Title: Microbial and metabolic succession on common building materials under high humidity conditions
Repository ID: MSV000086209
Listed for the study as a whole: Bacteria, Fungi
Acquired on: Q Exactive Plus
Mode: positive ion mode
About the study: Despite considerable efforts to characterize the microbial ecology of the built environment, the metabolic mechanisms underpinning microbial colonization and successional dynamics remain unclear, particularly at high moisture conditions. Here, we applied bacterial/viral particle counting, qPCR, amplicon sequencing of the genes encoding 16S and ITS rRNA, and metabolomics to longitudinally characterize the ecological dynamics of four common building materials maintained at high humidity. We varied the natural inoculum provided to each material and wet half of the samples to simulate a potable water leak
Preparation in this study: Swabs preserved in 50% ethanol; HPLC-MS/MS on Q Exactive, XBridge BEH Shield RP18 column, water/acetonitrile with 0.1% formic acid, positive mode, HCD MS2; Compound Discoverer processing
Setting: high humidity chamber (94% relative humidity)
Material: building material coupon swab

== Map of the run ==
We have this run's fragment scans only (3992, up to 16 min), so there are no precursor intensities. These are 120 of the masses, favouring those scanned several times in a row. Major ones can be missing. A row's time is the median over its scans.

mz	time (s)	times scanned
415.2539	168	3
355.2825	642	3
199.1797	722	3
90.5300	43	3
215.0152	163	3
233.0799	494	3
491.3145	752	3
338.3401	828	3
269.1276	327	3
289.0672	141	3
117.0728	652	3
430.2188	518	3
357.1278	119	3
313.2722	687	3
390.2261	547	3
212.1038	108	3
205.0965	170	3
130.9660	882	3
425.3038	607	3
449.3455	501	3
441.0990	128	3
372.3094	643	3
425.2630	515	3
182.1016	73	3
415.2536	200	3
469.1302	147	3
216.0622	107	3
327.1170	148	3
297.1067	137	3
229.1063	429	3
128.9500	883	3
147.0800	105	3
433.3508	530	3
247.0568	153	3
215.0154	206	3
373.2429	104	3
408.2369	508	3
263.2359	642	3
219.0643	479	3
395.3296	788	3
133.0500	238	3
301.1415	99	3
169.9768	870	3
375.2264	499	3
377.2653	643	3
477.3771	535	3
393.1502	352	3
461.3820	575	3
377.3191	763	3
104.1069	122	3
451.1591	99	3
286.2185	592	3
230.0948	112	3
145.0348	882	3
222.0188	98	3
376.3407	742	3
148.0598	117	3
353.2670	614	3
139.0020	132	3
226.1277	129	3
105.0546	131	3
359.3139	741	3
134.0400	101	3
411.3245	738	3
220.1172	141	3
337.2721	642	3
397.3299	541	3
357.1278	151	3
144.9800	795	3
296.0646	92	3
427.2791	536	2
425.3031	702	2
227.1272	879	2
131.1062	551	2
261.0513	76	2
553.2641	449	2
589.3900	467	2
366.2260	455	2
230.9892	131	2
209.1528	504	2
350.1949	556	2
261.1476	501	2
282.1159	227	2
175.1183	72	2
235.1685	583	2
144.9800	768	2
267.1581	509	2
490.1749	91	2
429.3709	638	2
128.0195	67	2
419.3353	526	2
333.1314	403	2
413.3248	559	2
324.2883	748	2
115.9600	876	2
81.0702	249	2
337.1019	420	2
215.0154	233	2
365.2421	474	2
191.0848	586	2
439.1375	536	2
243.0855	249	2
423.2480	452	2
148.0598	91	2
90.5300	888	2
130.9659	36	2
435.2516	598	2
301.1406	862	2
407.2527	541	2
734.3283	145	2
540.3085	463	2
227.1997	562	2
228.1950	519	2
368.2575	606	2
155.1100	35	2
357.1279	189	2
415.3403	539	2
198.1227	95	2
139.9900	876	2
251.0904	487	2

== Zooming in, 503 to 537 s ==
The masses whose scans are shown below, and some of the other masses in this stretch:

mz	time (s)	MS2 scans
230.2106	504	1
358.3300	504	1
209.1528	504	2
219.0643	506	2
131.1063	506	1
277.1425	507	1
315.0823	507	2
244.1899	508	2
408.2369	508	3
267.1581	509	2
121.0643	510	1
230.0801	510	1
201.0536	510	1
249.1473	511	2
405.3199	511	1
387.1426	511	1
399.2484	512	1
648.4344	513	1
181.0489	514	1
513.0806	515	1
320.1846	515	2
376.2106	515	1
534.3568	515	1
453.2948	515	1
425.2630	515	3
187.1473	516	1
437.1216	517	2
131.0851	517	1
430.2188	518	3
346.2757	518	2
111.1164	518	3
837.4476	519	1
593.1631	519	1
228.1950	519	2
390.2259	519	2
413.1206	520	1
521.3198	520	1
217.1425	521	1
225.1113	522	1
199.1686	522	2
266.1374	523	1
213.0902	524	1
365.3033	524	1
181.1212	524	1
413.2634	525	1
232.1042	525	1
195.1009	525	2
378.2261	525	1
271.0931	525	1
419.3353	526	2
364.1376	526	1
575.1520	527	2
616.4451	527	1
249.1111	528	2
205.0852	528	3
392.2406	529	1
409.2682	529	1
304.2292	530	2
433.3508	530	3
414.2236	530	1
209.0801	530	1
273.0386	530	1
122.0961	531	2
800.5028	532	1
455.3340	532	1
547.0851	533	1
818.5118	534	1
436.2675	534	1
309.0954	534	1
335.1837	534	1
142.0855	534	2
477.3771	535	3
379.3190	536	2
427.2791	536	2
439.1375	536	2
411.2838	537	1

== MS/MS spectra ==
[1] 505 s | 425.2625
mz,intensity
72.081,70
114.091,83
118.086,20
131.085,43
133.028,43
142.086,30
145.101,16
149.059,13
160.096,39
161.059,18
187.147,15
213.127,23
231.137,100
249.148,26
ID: Formula C22H33NO6, ion [M+NH4]+. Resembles Berkedrimane B (CC(=O)NC(C(=O)OC1CCC(C)(C)C2CC=C3C(=O)OCC3(O)C12C)C(C)C) but not peak for peak; possibly an isomer. Compound class: Organoheterocyclic compounds > Naphthofurans.
Peak formulas, by exact mass:
72.081 C4H10N+
114.091 C6H12NO+
118.086 C5H12NO2+
131.085 C10H11+
133.028 C8H5O2+
142.086 C7H12NO2+
145.101 C11H13+
149.059 C9H9O2+
160.096 C7H14NO3+
161.059 C10H9O2+
187.147 C14H19+
213.127 C15H17O+
231.137 C15H19O2+ (C7H18N2O4 lost)
249.148 C15H21O3+ (C7H16N2O3 lost)

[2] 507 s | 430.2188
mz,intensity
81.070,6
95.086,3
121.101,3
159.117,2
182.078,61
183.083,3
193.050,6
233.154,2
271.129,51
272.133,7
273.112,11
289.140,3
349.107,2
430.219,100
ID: Comes out with scan 1, and together they fit one molecule, C22H33NO6, as [M+NH4]+ there and [M+Na]+ here. [M+Na]+ of C22H33NO6. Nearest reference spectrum Berkedrimane B, CC(=O)NC(C(=O)OC1CCC(C)(C)C2CC=C3C(=O)OCC3(O)C12C)C(C)C; the fit is partial, so an isomer is as likely. Class: Organoheterocyclic compounds / Naphthofurans.
Peak formulas, by exact mass:
182.078 C7H13NNaO3+
271.129 C15H20NaO3+ (C7H13NO3 lost)
289.140 C15H22NaO4+ (C7H11NO2 lost)
430.219 C22H33NNaO6+ (precursor)

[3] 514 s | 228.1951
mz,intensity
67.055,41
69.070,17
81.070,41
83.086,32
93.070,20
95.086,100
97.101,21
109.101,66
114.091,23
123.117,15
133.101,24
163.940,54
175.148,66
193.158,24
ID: Composition C13H26NO2+; not identified further. Confidence 1.00. Class: Fatty Acyls.
Peak formulas, by exact mass:
67.055 C5H7+ (C8H19NO2 lost)
69.070 C5H9+ (C8H17NO2 lost)
81.070 C6H9+ (C7H17NO2 lost)
83.086 C6H11+ (C7H15NO2 lost)
93.070 C7H9+
95.086 C7H11+ (C6H15NO2 lost)
97.101 C7H13+ (C6H13NO2 lost)
109.101 C8H13+ (C5H13NO2 lost)
114.091 C6H12NO+ (C7H14O lost)
123.117 C9H15+ (C4H11NO2 lost)
133.101 C10H13+
175.148 C13H19+ (2 H2O + NH3 lost)
193.158 C13H21O+ (H2O + NH3 lost)

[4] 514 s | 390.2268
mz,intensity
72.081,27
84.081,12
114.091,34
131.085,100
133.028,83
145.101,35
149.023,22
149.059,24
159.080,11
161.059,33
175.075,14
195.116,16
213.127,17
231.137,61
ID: Comes out with scan 1, and together they fit one molecule, C22H33NO6, as [M+NH4]+ there and [M+H-H2O]+ here. The ion is then C22H32NO5+.
Peak formulas, by exact mass:
72.081 C4H10N+
84.081 C5H10N+
114.091 C6H12NO+
131.085 C10H11+
133.028 C8H5O2+
145.101 C11H13+
149.023 C8H5O3+
149.059 C9H9O2+
159.080 C11H11O+
161.059 C10H9O2+
175.075 C11H11O2+
195.116 C15H15+ (C7H17NO5 lost)
213.127 C15H17O+ (C7H15NO4 lost)
231.137 C15H19O2+ (C7H13NO3 lost)

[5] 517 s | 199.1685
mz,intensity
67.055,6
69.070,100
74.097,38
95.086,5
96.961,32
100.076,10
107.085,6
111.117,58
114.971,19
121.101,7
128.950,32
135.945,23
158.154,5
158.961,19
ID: Likely formula C12H22O2 ([M+H]+, ion C12H23O2+).

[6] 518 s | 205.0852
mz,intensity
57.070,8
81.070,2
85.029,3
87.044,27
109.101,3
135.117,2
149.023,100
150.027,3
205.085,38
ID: Composition C12H13O3+; not identified further. Confidence 1.00.
Peak formulas, by exact mass:
57.070 C4H9+ (C8H4O3 lost)
87.044 C4H7O2+ (C8H6O lost)
149.023 C8H5O3+ (C4H8 lost)
205.085 C12H13O3+ (precursor)

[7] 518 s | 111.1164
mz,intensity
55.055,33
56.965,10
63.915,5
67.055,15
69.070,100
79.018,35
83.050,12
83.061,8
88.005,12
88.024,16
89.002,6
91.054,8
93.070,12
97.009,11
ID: Composition C8H15+; not identified further. This scan alone may not settle the call. Confidence 0.98.
Peak formulas, by exact mass:
55.055 C4H7+ (C4H8 lost)
67.055 C5H7+ (C3H8 lost)
69.070 C5H9+ (C3H6 lost)

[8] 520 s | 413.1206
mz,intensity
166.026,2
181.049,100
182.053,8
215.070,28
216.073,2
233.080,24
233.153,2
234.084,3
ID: Likely formula C22H20O8 ([M+H]+, ion C22H21O8+). Confidence 0.99.
Peak formulas, by exact mass:
181.049 C9H9O4+
215.070 C13H11O3+ (C9H10O5 lost)
233.080 C13H13O4+ (C9H8O4 lost)

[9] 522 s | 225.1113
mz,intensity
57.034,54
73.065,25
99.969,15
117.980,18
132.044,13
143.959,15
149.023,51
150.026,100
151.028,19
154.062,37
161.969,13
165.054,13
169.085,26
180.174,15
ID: Best ion formula, uncertain: C12H17O4+. Much of the strong signal is not assigned to this ion.

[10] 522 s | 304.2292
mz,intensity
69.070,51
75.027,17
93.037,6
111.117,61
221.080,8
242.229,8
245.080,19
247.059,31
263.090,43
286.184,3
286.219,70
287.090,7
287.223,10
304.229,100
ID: Mass differences fit H2O to 286.219. Low-mass fragments fit 111.117 C8H15+, 69.070 C5H9+. Ranked ion formulas (unconfirmed): C16H34NO2S+, score 0.20.

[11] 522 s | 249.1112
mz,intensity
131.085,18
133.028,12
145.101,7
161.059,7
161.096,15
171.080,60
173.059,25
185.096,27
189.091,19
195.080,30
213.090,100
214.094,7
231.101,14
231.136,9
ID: Likely formula C14H16O4 ([M+H]+, ion C14H17O4+). Confidence 0.97. Class: Benzopyrans.
Peak formulas, by exact mass:
131.085 C10H11+ (C4H6O4 lost)
133.028 C8H5O2+ (C6H12O2 lost)
145.101 C11H13+ (C3H4O4 lost)
161.059 C10H9O2+ (C4H8O2 lost)
161.096 C11H13O+ (C3H4O3 lost)
171.080 C12H11O+ (C2H6O3 lost)
173.059 C11H9O2+ (C3H8O2 lost)
185.096 C13H13O+ (CH2O2 + H2O lost)
189.091 C12H13O2+ (C2H4O2 lost)
195.080 C14H11O+ (3 H2O lost)
213.090 C14H13O2+ (2 H2O lost)
231.101 C14H15O3+ (H2O lost)

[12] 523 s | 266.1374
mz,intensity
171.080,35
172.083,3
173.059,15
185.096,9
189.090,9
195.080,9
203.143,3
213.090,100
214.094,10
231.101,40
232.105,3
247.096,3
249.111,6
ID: Elutes with scan 11, and the two masses fit one molecule, C14H16O4, as [M+H]+ there and [M+NH4]+ here. So this ion is probably C14H20NO4+.
Structure candidates for C14H16O4 [M+NH4]+, most likely first:
8-hydroxy-3-(4-oxopentyl)-3,4-dihydroisochromen-1-one, CC(=O)CCCC1Cc2cccc(O)c2C(=O)O1 (0.19)
not listed (0.81)
Peak formulas, by exact mass:
171.080 C12H11O+
173.059 C11H9O2+
185.096 C13H13O+
189.090 C12H13O2+ (C2H7NO2 lost)
195.080 C14H11O+
213.090 C14H13O2+ (2 H2O + NH3 lost)
231.101 C14H15O3+ (H2O + NH3 lost)
249.111 C14H17O4+ (NH3 lost)

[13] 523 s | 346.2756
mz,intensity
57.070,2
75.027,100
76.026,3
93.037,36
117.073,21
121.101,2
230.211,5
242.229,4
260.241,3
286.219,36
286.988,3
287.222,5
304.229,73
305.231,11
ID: Mass differences fit C3H6 to 304.229. Ranked ion formulas (unconfirmed): C19H40NO2S+, score 0.12.

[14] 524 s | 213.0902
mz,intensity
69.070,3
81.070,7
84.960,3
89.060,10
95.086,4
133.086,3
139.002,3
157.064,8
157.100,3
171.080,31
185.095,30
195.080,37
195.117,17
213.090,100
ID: Appears at about the same time as scan 11, and together they fit one molecule, C14H16O4, as [M+H]+ there and [M+H-2H2O]+ here. So this ion is probably C14H13O2+.
Peak formulas, by exact mass:
81.070 C6H9+ (C8H4O2 lost)
157.064 C11H9O+ (C3H4O lost)
157.100 C12H13+ (C2O2 lost)
171.080 C12H11O+ (C2H2O lost)
185.095 C13H13O+ (CO lost)
195.080 C14H11O+ (H2O lost)
213.090 C14H13O2+ (precursor)

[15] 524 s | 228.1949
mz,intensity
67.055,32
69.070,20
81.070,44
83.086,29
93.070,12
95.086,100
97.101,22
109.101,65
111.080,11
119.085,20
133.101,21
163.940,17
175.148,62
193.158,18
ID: Composition C13H26NO2+; not identified further. Confidence 1.00. Class: Fatty Acyls.
Peak formulas, by exact mass:
67.055 C5H7+ (C8H19NO2 lost)
69.070 C5H9+ (C8H17NO2 lost)
81.070 C6H9+ (C7H17NO2 lost)
83.086 C6H11+ (C7H15NO2 lost)
93.070 C7H9+
95.086 C7H11+ (C6H15NO2 lost)
97.101 C7H13+ (C6H13NO2 lost)
109.101 C8H13+ (C5H13NO2 lost)
111.080 C7H11O+ (C6H15NO lost)
119.085 C9H11+
133.101 C10H13+
175.148 C13H19+ (2 H2O + NH3 lost)
193.158 C13H21O+ (H2O + NH3 lost)

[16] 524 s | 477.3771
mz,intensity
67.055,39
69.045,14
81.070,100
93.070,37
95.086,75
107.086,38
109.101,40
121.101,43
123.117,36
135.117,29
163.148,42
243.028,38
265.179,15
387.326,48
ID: Likely formula C26H52O7 ([M+H]+, ion C26H53O7+). This scan alone may not settle the call. Confidence 0.76.
Peak formulas, by exact mass:
67.055 C5H7+
81.070 C6H9+
93.070 C7H9+
95.086 C7H11+
107.086 C8H11+
109.101 C8H13+
121.101 C9H13+
123.117 C9H15+
135.117 C10H15+
163.148 C12H19+
387.326 C26H43O2+

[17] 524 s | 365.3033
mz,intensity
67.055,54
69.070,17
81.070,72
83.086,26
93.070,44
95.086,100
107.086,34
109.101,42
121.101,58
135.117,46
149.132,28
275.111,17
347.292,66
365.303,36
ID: Composition C23H41O3+; not identified further. Confidence 1.00.
Peak formulas, by exact mass:
67.055 C5H7+
69.070 C5H9+
81.070 C6H9+
83.086 C6H11+
93.070 C7H9+
95.086 C7H11+
107.086 C8H11+
109.101 C8H13+
121.101 C9H13+
135.117 C10H15+
149.132 C11H17+
365.303 C23H41O3+ (precursor)

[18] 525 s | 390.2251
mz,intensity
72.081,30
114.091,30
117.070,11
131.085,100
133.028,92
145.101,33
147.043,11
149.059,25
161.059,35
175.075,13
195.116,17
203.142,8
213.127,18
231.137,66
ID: This mass peaks at the same time as that of scan 1, and together they fit one molecule, C22H33NO6, as [M+NH4]+ there and [M+H-H2O]+ here. So this ion is probably C22H32NO5+.
Peak formulas, by exact mass:
72.081 C4H10N+
114.091 C6H12NO+
117.070 C9H9+
131.085 C10H11+
133.028 C8H5O2+
145.101 C11H13+
147.043 C9H7O2+
149.059 C9H9O2+
161.059 C10H9O2+
175.075 C11H11O2+
195.116 C15H15+ (C7H17NO5 lost)
203.142 C14H19O+ (C8H13NO4 lost)
213.127 C15H17O+ (C7H15NO4 lost)
231.137 C15H19O2+ (C7H13NO3 lost)

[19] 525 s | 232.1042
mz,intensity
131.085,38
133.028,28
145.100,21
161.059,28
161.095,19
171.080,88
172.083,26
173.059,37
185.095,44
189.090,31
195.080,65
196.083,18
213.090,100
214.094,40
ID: Likely formula C14H14O3 ([M+H]+, ion C14H15O3+). What was isolated is the M+1 isotope of that ion. Confidence 0.77.

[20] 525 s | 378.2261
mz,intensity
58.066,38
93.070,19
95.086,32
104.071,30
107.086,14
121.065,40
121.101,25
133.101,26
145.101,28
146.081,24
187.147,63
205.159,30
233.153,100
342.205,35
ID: Likely formula C21H31NO5 ([M+H]+, ion C21H32NO5+). Confidence 0.89.
Structure candidates for C21H31NO5 [M+H]+, most likely first:
CCC(NC(C)=O)C(=O)OC1CCC(C)(C)C2CCC3=C(COC3=O)C12C (in silico) (0.17)
not listed (0.83)
Peak formulas, by exact mass:
58.066 C3H8N+
93.070 C7H9+
95.086 C7H11+
104.071 C4H10NO2+
107.086 C8H11+
121.065 C8H9O+
121.101 C9H13+
133.101 C10H13+
145.101 C11H13+
146.081 C6H12NO3+
187.147 C14H19+ (C7H13NO5 lost)
205.159 C14H21O+ (C7H11NO4 lost)
233.153 C15H21O2+ (C6H11NO3 lost)
342.205 C21H28NO3+ (2 H2O lost)

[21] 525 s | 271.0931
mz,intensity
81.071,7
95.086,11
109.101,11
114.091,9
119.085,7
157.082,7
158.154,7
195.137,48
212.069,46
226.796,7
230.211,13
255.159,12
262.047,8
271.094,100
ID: Elutes with scan 11, and together they fit one molecule, C14H16O4, as [M+H]+ there and [M+Na]+ here. The ion is then C14H16NaO4+.

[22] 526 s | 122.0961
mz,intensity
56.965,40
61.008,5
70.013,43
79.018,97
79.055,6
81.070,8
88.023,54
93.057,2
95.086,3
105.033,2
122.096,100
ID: Composition C8H12N+; not identified further. This scan alone may not settle the call. Much of the strong signal is not assigned to this ion.

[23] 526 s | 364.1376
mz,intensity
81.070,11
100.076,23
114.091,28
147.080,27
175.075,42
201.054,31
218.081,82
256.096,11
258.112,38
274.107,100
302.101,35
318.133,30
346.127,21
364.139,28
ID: Likely formula C18H21NO7 ([M+H]+, ion C18H22NO7+). Confidence 0.84.
Peak formulas, by exact mass:
81.070 C6H9+
100.076 C5H10NO+
114.091 C6H12NO+
147.080 C10H11O+
175.075 C11H11O2+ (C7H11NO5 lost)
201.054 C12H9O3+ (C6H13NO4 lost)
218.081 C12H12NO3+ (C6H10O4 lost)
256.096 C15H14NO3+ (C3H8O4 lost)
258.112 C15H16NO3+ (C3H6O4 lost)
274.107 C15H16NO4+ (C3H6O3 lost)
318.133 C17H20NO5+ (CH2O2 lost)
346.127 C18H20NO6+ (H2O lost)
364.139 C18H22NO7+ (precursor)

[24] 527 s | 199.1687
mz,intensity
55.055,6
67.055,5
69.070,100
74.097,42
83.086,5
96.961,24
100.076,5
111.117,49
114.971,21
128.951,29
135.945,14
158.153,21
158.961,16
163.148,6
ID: Likely formula C12H22O2 ([M+H]+, ion C12H23O2+). Much of the strong signal is not assigned to this ion.

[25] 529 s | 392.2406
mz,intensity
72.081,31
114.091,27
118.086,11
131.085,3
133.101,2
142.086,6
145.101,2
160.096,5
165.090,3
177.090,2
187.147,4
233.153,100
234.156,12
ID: Tentatively Berkedrimane A, CC(=O)NC(C(=O)OC1CCC(C)(C)C2CC=C3C(=O)OCC3C12C)C(C)C (C22H33NO5, [M+H]+). Confidence 0.58. Class: Naphthofurans.
Structure candidates for C22H33NO5 [M+H]+, most likely first:
Berkedrimane A, CC(=O)NC(C(=O)OC1CCC(C)(C)C2CC=C3C(=O)OCC3C12C)C(C)C (0.58)
not listed (0.42)
Peak formulas, by exact mass:
72.081 C4H10N+
114.091 C6H12NO+
118.086 C5H12NO2+
142.086 C7H12NO2+
160.096 C7H14NO3+
187.147 C14H19+
233.153 C15H21O2+ (C7H13NO3 lost)

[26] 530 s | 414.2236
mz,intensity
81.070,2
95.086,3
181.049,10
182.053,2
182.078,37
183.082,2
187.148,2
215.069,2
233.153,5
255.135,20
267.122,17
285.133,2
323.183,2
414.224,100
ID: Appears at about the same time as scan 25, and the two masses fit one molecule, C22H33NO5, as [M+H]+ there and [M+Na]+ here. That would make the ion C22H33NNaO5+.
Peak formulas, by exact mass:
81.070 C6H9+
95.086 C7H11+
181.049 C9H9O4+
182.078 C7H13NNaO3+
187.148 C14H19+
233.153 C15H21O2+ (C7H12NNaO3 lost)
255.135 C15H20NaO2+ (C7H13NO3 lost)
267.122 C14H19O5+ (C8H14NNa lost)
323.183 C16H28NaO5+ (C6H5N lost)
414.224 C22H33NNaO5+ (precursor)

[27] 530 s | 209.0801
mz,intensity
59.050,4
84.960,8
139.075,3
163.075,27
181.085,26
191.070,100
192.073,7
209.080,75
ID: Likely formula C11H12O4 ([M+H]+, ion C11H13O4+). Confidence 0.97.
Structure candidates for C11H12O4 [M+H]+, most likely first:
8-hydroxy-6-methoxy-7-methyl-3,4-dihydroisochromen-1-one, COc1cc2c(c(O)c1C)C(=O)OCC2 (0.21)
8-hydroxy-6-methoxy-5-methyl-3,4-dihydroisochromen-1-one, COc1cc(O)c2c(c1C)CCOC2=O (0.09)
3-hydroxy-6-methoxy-4,5-dimethylphthalaldehyde, COc1c(C)c(C)c(O)c(C=O)c1C=O (0.03)
not listed (0.67)
Peak formulas, by exact mass:
163.075 C10H11O2+ (CH2O2 lost)
181.085 C10H13O3+ (CO lost)
191.070 C11H11O3+ (H2O lost)
209.080 C11H13O4+ (precursor)

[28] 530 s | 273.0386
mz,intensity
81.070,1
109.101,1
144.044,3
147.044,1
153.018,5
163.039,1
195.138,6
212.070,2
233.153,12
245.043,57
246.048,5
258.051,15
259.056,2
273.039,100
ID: Best ion formula, uncertain: C14H9O6+. Confidence 0.83.
Structure candidates, most likely first:
Canarione, Cc1cc(=O)c2c(O)c3c(cc2o1)C(=O)C(=O)C=C3O as [M+H]+ (0.13)
Citromycetin, Cc1cc(=O)c2c(o1)-c1c(cc(O)c(O)c1C(=O)O)OC2 as [M+H-H2O]+ (0.05)
not listed (0.82)
Peak formulas, by exact mass:
153.018 C7H5O4+ (C7H4O2 lost)
245.043 C13H9O5+ (CO lost)
273.039 C14H9O6+ (precursor)

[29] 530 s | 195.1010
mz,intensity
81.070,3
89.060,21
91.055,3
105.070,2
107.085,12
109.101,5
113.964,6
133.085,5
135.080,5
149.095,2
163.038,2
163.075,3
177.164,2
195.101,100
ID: Composition C11H15O3+; not identified further. Confidence 1.00.
Peak formulas, by exact mass:
81.070 C6H9+ (C5H6O3 lost)
91.055 C7H7+ (C4H8O3 lost)
105.070 C8H9+ (C3H6O3 lost)
107.085 C8H11+ (C3H4O3 lost)
109.101 C8H13+ (C3H2O3 lost)
135.080 C9H11O+ (C2H4O2 lost)
149.095 C10H13O+ (CH2O2 lost)
163.075 C10H11O2+ (CH4O lost)
195.101 C11H15O3+ (precursor)

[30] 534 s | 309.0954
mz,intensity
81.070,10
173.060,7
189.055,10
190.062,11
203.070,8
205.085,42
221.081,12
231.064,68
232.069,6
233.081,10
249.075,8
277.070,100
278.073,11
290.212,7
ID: Best ion formula, uncertain: C15H17O7+. Confidence 0.86.
Peak formulas, by exact mass:
81.070 C6H9+
173.060 C11H9O2+ (C4H8O5 lost)
189.055 C11H9O3+ (C4H8O4 lost)
190.062 C11H10O3+•
203.070 C12H11O3+ (C3H6O4 lost)
205.085 C12H13O3+ (C3H4O4 lost)
221.081 C12H13O4+ (C3H4O3 lost)
231.064 C13H11O4+ (C2H6O3 lost)
233.081 C13H13O4+ (C2H4O3 lost)
249.075 C13H13O5+ (C2H4O2 lost)
277.070 C14H13O6+ (CH4O lost)

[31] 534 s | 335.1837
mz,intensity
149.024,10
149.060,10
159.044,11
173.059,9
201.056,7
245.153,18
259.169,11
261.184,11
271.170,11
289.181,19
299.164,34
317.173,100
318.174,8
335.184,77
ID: Composition C19H27O5+; not identified further. Confidence 1.00.
Peak formulas, by exact mass:
149.024 C8H5O3+ (C11H22O2 lost)
149.060 C9H9O2+ (C10H18O3 lost)
159.044 C10H7O2+ (C9H20O3 lost)
173.059 C11H9O2+ (C8H18O3 lost)
245.153 C16H21O2+ (C3H6O3 lost)
259.169 C17H23O2+ (C2H4O3 lost)
261.184 C17H25O2+ (C2H2O3 lost)
271.170 C18H23O2+ (CH2O2 + H2O lost)
289.181 C18H25O3+ (CH2O2 lost)
299.164 C19H23O3+ (2 H2O lost)
317.173 C19H25O4+ (H2O lost)
335.184 C19H27O5+ (precursor)

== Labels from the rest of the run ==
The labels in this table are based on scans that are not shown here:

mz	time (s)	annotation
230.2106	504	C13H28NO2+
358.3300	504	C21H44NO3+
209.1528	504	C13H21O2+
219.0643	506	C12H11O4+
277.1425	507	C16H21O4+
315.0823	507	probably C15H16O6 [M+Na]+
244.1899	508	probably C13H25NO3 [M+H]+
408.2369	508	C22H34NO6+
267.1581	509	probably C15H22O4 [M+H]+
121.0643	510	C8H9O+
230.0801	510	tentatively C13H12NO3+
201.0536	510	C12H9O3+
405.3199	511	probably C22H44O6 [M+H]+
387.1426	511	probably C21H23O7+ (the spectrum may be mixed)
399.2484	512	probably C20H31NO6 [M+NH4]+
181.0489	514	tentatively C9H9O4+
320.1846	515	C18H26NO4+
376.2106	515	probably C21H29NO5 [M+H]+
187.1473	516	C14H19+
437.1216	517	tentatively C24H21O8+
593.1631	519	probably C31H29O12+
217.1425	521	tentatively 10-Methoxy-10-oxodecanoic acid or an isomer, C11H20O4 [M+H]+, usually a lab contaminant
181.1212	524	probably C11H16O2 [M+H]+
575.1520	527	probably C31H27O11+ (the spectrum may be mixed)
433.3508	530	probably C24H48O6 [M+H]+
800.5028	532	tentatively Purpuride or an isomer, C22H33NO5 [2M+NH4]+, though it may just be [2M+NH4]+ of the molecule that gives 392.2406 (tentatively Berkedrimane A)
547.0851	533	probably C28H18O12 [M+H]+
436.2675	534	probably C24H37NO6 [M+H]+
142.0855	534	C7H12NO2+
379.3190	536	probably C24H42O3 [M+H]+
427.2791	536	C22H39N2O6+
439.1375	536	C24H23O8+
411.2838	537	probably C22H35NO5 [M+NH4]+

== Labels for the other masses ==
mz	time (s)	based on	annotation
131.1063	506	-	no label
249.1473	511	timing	probably [M+H-H2O]+ of the molecule that gives 267.1581 (C15H22O4)
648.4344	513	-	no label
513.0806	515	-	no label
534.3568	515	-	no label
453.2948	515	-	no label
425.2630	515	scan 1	tentatively Berkedrimane B or an isomer, C22H33NO6 [M+NH4]+
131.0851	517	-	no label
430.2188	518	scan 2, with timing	probably [M+Na]+ of the molecule that gives 425.2630 (tentatively Berkedrimane B or an isomer)
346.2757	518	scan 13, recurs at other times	no label (perhaps background, or a peak's tail)
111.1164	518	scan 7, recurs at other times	probably C8H15+ (perhaps background, or a peak's tail)
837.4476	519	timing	probably [2M+Na]+ of the molecule that gives 425.2630 (tentatively Berkedrimane B or an isomer)
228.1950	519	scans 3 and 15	C13H26NO2+
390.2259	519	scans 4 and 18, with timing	probably [M+H-H2O]+ of the molecule that gives 425.2630 (tentatively Berkedrimane B or an isomer)
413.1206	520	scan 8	probably C22H20O8 [M+H]+
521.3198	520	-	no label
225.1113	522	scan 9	tentatively C12H17O4+ (the spectrum may be mixed)
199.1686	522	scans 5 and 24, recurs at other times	probably C12H22O2 [M+H]+ (perhaps background, or a peak's tail)
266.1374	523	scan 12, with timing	probably [M+NH4]+ of the molecule that gives 249.1111 (C14H16O4)
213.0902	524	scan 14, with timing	probably [M+H-2H2O]+ of the molecule that gives 249.1111 (C14H16O4)
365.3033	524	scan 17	C23H41O3+
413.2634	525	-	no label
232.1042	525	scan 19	perhaps an isotope peak of C14H15O3+
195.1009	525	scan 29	C11H15O3+
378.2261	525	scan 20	probably C21H31NO5 [M+H]+
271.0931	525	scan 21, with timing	probably [M+Na]+ of the molecule that gives 249.1111 (C14H16O4)
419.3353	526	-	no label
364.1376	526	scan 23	probably C18H21NO7 [M+H]+
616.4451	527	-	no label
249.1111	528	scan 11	probably C14H16O4 [M+H]+
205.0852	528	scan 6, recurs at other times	C12H13O3+ (perhaps background, or a peak's tail)
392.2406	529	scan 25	tentatively Berkedrimane A, C22H33NO5 [M+H]+
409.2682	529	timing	probably [M+NH4]+ of the molecule that gives 392.2406 (tentatively Berkedrimane A)
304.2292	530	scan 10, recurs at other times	no label (perhaps background, or a peak's tail)
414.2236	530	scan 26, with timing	probably [M+Na]+ of the molecule that gives 392.2406 (tentatively Berkedrimane A)
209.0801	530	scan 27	probably C11H12O4 [M+H]+
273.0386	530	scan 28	tentatively C14H9O6+
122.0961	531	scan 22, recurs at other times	probably C8H12N+ (the spectrum may be mixed) (perhaps background, or a peak's tail)
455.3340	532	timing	probably [M+Na]+ of the molecule that gives 433.3508 (C24H48O6)
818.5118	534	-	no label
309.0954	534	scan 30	tentatively C15H17O7+
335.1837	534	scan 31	C19H27O5+
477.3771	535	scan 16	probably C26H52O7 [M+H]+

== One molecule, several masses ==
- At 509 s, 2 masses probably come from one molecule, C15H22O4: 267.1581 [M+H]+ and 249.1473 [M+H-H2O]+.
- At 515 s, 4 masses probably come from one molecule, tentatively Berkedrimane B or an isomer (C22H33NO6): 425.2630 [M+NH4]+, 430.2188 [M+Na]+, 390.2259 [M+H-H2O]+ and 837.4476 [2M+Na]+.
- At 528 s, 4 masses probably come from one molecule, C14H16O4: 249.1111 [M+H]+, 271.0931 [M+Na]+, 266.1374 [M+NH4]+ and 213.0902 [M+H-2H2O]+.
- At 529 s, 3 masses probably come from one molecule, tentatively Berkedrimane A (C22H33NO5): 392.2406 [M+H]+, 414.2236 [M+Na]+ and 409.2682 [M+NH4]+.
- At 530 s, 2 masses probably come from one molecule, C24H48O6: 433.3508 [M+H]+ and 455.3340 [M+Na]+.